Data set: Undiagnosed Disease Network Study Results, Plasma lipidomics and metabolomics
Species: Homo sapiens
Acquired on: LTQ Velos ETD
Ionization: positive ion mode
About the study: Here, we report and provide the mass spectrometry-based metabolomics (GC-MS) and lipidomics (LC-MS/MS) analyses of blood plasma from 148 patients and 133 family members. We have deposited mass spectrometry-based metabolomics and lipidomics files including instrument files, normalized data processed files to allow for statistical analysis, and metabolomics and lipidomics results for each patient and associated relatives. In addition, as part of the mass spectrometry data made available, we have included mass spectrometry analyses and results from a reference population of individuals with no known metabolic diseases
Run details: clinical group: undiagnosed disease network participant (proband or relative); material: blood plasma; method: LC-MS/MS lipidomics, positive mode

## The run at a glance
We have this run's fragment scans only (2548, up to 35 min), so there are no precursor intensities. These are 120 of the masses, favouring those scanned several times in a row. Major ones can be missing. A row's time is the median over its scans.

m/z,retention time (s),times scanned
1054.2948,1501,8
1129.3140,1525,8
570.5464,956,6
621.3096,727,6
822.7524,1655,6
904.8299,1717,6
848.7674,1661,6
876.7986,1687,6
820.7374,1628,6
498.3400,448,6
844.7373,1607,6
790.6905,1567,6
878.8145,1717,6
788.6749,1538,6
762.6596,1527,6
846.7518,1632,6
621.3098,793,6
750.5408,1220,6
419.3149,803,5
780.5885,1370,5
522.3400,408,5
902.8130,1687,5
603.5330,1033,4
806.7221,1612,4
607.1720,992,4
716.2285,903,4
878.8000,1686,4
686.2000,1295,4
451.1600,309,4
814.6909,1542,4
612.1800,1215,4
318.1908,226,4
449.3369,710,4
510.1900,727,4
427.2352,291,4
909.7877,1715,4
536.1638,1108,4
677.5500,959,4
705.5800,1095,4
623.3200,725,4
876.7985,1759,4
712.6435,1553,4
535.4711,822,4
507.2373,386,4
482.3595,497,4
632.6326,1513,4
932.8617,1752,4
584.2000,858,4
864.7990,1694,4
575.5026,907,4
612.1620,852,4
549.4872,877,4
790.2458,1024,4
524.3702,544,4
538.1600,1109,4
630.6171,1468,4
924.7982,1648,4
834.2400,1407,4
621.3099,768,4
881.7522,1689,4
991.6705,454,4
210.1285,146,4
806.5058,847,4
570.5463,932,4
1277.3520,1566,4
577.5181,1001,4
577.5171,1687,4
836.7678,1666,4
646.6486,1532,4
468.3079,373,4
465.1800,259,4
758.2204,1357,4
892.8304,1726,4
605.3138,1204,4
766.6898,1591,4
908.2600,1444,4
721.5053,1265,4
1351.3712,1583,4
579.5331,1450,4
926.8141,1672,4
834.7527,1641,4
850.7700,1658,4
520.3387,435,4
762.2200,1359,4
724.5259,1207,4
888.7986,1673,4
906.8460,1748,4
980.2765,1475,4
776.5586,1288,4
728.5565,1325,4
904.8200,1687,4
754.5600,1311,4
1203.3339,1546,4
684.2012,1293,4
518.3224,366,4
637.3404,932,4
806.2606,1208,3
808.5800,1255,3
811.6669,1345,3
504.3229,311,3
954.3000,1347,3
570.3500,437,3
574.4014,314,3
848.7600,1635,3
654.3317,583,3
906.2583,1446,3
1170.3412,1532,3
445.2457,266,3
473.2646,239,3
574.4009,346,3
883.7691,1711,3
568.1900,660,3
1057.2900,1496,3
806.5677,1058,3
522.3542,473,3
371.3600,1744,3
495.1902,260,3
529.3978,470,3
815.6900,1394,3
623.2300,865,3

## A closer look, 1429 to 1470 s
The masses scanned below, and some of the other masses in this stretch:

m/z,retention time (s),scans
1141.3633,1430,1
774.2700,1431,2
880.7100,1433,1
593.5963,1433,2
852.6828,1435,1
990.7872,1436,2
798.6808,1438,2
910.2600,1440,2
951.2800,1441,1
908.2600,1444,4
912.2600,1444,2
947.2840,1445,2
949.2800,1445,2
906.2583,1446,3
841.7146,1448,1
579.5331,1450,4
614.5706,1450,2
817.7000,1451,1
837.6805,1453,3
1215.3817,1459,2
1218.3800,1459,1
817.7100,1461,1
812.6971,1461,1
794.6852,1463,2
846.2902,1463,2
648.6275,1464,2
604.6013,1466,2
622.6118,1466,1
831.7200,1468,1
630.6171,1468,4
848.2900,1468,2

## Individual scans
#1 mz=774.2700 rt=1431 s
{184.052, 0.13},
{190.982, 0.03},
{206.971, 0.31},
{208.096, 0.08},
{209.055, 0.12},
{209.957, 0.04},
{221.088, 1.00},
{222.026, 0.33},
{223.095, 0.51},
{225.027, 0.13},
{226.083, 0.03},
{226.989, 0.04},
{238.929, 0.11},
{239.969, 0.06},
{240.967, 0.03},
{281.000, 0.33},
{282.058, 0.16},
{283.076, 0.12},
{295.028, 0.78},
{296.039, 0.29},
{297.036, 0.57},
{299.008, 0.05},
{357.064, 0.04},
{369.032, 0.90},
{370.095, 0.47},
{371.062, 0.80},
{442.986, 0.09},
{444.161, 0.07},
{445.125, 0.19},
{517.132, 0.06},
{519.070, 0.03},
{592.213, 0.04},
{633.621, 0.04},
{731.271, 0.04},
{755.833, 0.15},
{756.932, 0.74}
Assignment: Likely siloxane background ion. This scan alone may not settle the call.

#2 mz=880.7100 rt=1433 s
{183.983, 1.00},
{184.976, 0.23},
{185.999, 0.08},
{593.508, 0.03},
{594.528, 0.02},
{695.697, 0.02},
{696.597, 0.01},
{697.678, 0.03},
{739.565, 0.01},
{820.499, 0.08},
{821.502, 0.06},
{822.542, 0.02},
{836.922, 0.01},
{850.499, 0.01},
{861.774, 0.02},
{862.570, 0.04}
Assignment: Tentative composition C52H99NO7P+. This scan alone may not settle the call. Much of the strong signal is not assigned to this ion.

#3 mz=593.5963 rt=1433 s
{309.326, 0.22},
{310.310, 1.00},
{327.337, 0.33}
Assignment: Likely CCCCCCCCCCCCCCCCCC(=O)NCCNC(=O)CCCCCCCCCCCCCCCCC or a close isomer (C38H76N2O2, [M+H]+). Likely class: Fatty Acyls.
Fragment ions:
309.326 C20H41N2+
310.310 C20H40NO+
327.337 C20H43N2O+

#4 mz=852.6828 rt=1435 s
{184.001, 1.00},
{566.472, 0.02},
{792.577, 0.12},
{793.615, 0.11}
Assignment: C50H95NO7P+; most likely C50H94NO7P as [M+H]+. No structure assigned. Likely class: Glycerophospholipids. This scan alone may not settle the call.
Fragment ions:
184.001 C3H7NO6P+

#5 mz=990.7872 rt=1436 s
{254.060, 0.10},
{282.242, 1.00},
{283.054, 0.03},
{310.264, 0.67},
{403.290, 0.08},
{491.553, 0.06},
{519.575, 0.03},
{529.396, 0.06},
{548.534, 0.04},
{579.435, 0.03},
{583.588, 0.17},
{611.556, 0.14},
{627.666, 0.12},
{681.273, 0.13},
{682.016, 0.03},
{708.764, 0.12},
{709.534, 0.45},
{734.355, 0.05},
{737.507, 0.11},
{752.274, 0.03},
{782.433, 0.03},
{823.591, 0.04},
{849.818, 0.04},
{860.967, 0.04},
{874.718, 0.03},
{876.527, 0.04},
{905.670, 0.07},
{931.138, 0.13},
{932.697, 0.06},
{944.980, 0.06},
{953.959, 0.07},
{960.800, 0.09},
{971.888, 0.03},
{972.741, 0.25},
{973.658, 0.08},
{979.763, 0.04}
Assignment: Tentative composition C59H109NO8P+. This scan alone may not settle the call.
Fragment ions:
282.242 C17H32NO2+
310.264 C23H34+•
491.553 C35H71+
Candidates for C59H108NO8P [M+H]+, with the chance of each:
CCCCCC=CCC=CCCCCCCC=COCC(COP(=O)(O)OCCNC(=O)CCCCCCCCCCCCCCC)OC(=O)CCCCCCCCCC=CCC=CCCCCC, p=0.07
CCCCCC=CCC=CCC=CCCCCCCC(=O)OC(COC=CCCCCCCCCC=CCCCCCC)COP(=O)(O)OCCNC(=O)CCCCCCCCCCCCCCC, p=0.04
CCCCCC=CCC=CCC=CCCCCC(=O)OC(COC=CCCCCCCCCC=CCCCCCCCC)COP(=O)(O)OCCNC(=O)CCCCCCCCCCCCCCC, p=0.04
CCC=CCC=CCC=CCC=CCCCCCCC(=O)OC(COC=CCCCCCCCCCCCCCCCC)COP(=O)(O)OCCNC(=O)CCCCCCCCCCCCCCC, p=0.03
CCCCCC=CCC=CCC=CCCCCCCC(=O)OC(COC=CCCCCCCC=CCCCCCCCC)COP(=O)(O)OCCNC(=O)CCCCCCCCCCCCCCC, p=0.03
not listed, p=0.79

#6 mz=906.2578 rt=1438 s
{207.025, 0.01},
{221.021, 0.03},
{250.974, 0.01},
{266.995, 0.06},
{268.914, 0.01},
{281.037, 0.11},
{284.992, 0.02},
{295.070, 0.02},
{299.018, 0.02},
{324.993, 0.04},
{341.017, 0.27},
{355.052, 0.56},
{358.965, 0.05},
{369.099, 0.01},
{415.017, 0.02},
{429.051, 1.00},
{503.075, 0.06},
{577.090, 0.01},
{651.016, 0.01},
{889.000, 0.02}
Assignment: Likely siloxane background ion. This scan alone may not settle the call.

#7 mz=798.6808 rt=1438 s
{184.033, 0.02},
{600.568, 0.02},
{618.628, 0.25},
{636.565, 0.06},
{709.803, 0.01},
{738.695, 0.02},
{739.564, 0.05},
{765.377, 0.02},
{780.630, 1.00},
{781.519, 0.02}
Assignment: Tentative composition C47H92NO8+.

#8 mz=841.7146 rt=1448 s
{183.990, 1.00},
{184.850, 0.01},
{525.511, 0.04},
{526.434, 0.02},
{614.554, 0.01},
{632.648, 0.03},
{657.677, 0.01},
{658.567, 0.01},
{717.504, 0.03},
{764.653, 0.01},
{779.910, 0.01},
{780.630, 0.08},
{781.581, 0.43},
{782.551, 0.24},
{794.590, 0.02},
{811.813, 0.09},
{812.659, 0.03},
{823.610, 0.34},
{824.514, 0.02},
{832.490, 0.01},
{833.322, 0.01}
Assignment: Tentative composition C49H98N2O6P+. This scan alone may not settle the call.

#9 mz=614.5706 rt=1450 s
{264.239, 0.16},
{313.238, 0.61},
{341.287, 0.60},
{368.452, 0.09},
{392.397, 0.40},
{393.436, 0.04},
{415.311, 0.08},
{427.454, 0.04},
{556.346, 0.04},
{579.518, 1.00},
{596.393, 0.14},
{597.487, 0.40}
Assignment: Tentative composition C37H76NO5+. This scan alone may not settle the call.

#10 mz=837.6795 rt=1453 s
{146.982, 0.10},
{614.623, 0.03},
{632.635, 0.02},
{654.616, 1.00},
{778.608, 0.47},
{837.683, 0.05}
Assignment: Probably SM 42:1;O2, C47H95N2O6P, as [M+Na]+.
Fragment ions:
146.982 C2H5NaO4P+
778.608 C44H86NNaO6P+ loss of C3H9N
837.683 C47H95N2NaO6P+ precursor

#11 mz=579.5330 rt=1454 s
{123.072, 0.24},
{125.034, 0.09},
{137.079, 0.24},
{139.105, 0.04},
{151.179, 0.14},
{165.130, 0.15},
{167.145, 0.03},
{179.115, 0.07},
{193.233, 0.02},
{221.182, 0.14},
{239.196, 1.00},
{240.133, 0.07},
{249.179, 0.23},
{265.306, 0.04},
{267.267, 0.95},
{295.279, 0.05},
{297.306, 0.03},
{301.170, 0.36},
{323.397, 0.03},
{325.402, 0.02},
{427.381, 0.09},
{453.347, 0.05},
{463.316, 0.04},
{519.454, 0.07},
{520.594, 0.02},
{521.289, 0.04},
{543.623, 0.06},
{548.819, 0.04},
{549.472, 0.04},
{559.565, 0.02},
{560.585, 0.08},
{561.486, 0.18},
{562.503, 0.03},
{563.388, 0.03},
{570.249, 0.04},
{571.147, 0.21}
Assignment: The ion is C37H71O4+. This scan alone may not settle the call.

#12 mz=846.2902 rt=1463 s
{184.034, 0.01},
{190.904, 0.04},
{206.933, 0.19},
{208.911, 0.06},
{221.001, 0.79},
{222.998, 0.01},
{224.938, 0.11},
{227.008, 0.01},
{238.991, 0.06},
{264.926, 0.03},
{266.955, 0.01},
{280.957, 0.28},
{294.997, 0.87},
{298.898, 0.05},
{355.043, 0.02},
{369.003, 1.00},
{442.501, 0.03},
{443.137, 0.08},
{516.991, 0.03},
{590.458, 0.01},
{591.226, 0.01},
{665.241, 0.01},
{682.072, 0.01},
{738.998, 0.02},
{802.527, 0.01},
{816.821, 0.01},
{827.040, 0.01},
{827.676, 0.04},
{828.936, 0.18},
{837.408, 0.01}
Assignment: Likely siloxane background ion. This scan alone may not settle the call.

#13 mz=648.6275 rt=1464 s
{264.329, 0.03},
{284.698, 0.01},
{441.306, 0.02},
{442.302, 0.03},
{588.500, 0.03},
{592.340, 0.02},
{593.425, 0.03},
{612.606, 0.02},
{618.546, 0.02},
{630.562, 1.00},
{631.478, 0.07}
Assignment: Tentative composition C42H82NO3+. Much of the strong signal is not assigned to this ion.

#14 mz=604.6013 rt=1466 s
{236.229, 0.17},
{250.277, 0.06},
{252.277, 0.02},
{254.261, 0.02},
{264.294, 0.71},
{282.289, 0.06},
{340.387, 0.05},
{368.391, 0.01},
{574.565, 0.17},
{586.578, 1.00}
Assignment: Tentative composition C40H78NO2+. This scan alone may not settle the call. Much of the strong signal is not assigned to this ion.

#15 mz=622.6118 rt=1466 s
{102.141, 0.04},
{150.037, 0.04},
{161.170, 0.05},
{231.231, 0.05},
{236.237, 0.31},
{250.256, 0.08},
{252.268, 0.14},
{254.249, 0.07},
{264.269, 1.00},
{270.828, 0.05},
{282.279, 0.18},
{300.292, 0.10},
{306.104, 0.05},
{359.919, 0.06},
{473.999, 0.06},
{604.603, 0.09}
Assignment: Fragments are those of a ceramide. Mass fits Cer 40:1;O2, C40H79NO3, as [M+H]+.
Fragment ions:
231.231 C14H31O2+
236.237 C16H30N+
252.268 C17H34N+
264.269 C18H34N+
282.279 C18H36NO+
604.603 C40H78NO2+ loss of H2O

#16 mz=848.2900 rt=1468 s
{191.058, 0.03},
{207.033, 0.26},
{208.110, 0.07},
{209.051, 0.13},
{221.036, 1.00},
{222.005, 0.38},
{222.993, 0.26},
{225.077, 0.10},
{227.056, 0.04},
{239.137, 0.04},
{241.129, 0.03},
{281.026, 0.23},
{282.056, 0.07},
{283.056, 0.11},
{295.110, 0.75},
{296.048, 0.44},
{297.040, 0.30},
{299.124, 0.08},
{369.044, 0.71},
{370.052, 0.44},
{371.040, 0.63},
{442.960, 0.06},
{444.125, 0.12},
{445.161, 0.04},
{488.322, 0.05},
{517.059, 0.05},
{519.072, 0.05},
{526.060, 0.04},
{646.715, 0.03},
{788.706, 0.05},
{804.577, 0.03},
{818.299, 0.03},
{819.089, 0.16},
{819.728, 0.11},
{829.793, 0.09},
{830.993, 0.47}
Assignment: Likely siloxane background ion. This scan alone may not settle the call.

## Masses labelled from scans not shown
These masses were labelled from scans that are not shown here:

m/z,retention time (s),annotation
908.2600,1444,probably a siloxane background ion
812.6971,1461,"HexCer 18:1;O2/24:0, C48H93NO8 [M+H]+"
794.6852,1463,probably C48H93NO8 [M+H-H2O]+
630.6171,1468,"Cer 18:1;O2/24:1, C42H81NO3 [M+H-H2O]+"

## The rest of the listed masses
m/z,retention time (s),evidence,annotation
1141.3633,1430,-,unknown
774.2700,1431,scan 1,probably a siloxane background ion
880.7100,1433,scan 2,tentatively C52H99NO7P+ (the spectrum may be mixed)
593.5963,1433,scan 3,"likely CCCCCCCCCCCCCCCCCC(=O)NCCNC(=O)CCCCCCCCCCCCCCCCC or an isomer, C38H76N2O2 [M+H]+, usually a lab contaminant"
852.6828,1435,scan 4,probably C50H94NO7P [M+H]+
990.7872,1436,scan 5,tentatively C59H109NO8P+
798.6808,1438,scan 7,tentatively C47H92NO8+
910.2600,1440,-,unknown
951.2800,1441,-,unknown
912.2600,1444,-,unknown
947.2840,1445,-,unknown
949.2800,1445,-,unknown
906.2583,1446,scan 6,probably a siloxane background ion
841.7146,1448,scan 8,tentatively C49H98N2O6P+
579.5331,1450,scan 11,probably C37H71O4+
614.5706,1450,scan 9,tentatively C37H76NO5+
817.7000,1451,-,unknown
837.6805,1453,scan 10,"likely SM 42:1;O2, C47H95N2O6P [M+Na]+"
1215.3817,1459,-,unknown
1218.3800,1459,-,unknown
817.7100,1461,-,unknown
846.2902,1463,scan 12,probably a siloxane background ion
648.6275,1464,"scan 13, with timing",probably [M+H]+ of the molecule that gives 630.6171 (Cer 18:1;O2/24:1)
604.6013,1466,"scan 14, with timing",probably [M+H-H2O]+ of the molecule that gives 622.6118 (Cer 40:1;O2)
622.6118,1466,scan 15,"Cer 40:1;O2, C40H79NO3 [M+H]+"
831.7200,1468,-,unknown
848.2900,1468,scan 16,probably a siloxane background ion

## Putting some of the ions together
- At 1466 s, 2 masses probably come from one molecule, Cer 40:1;O2 (C40H79NO3): 622.6118 [M+H]+ and 604.6013 [M+H-H2O]+.
- At 1468 s, 2 masses probably come from one molecule, Cer 18:1;O2/24:1 (C42H81NO3): 630.6171 [M+H-H2O]+ and 648.6275 [M+H]+.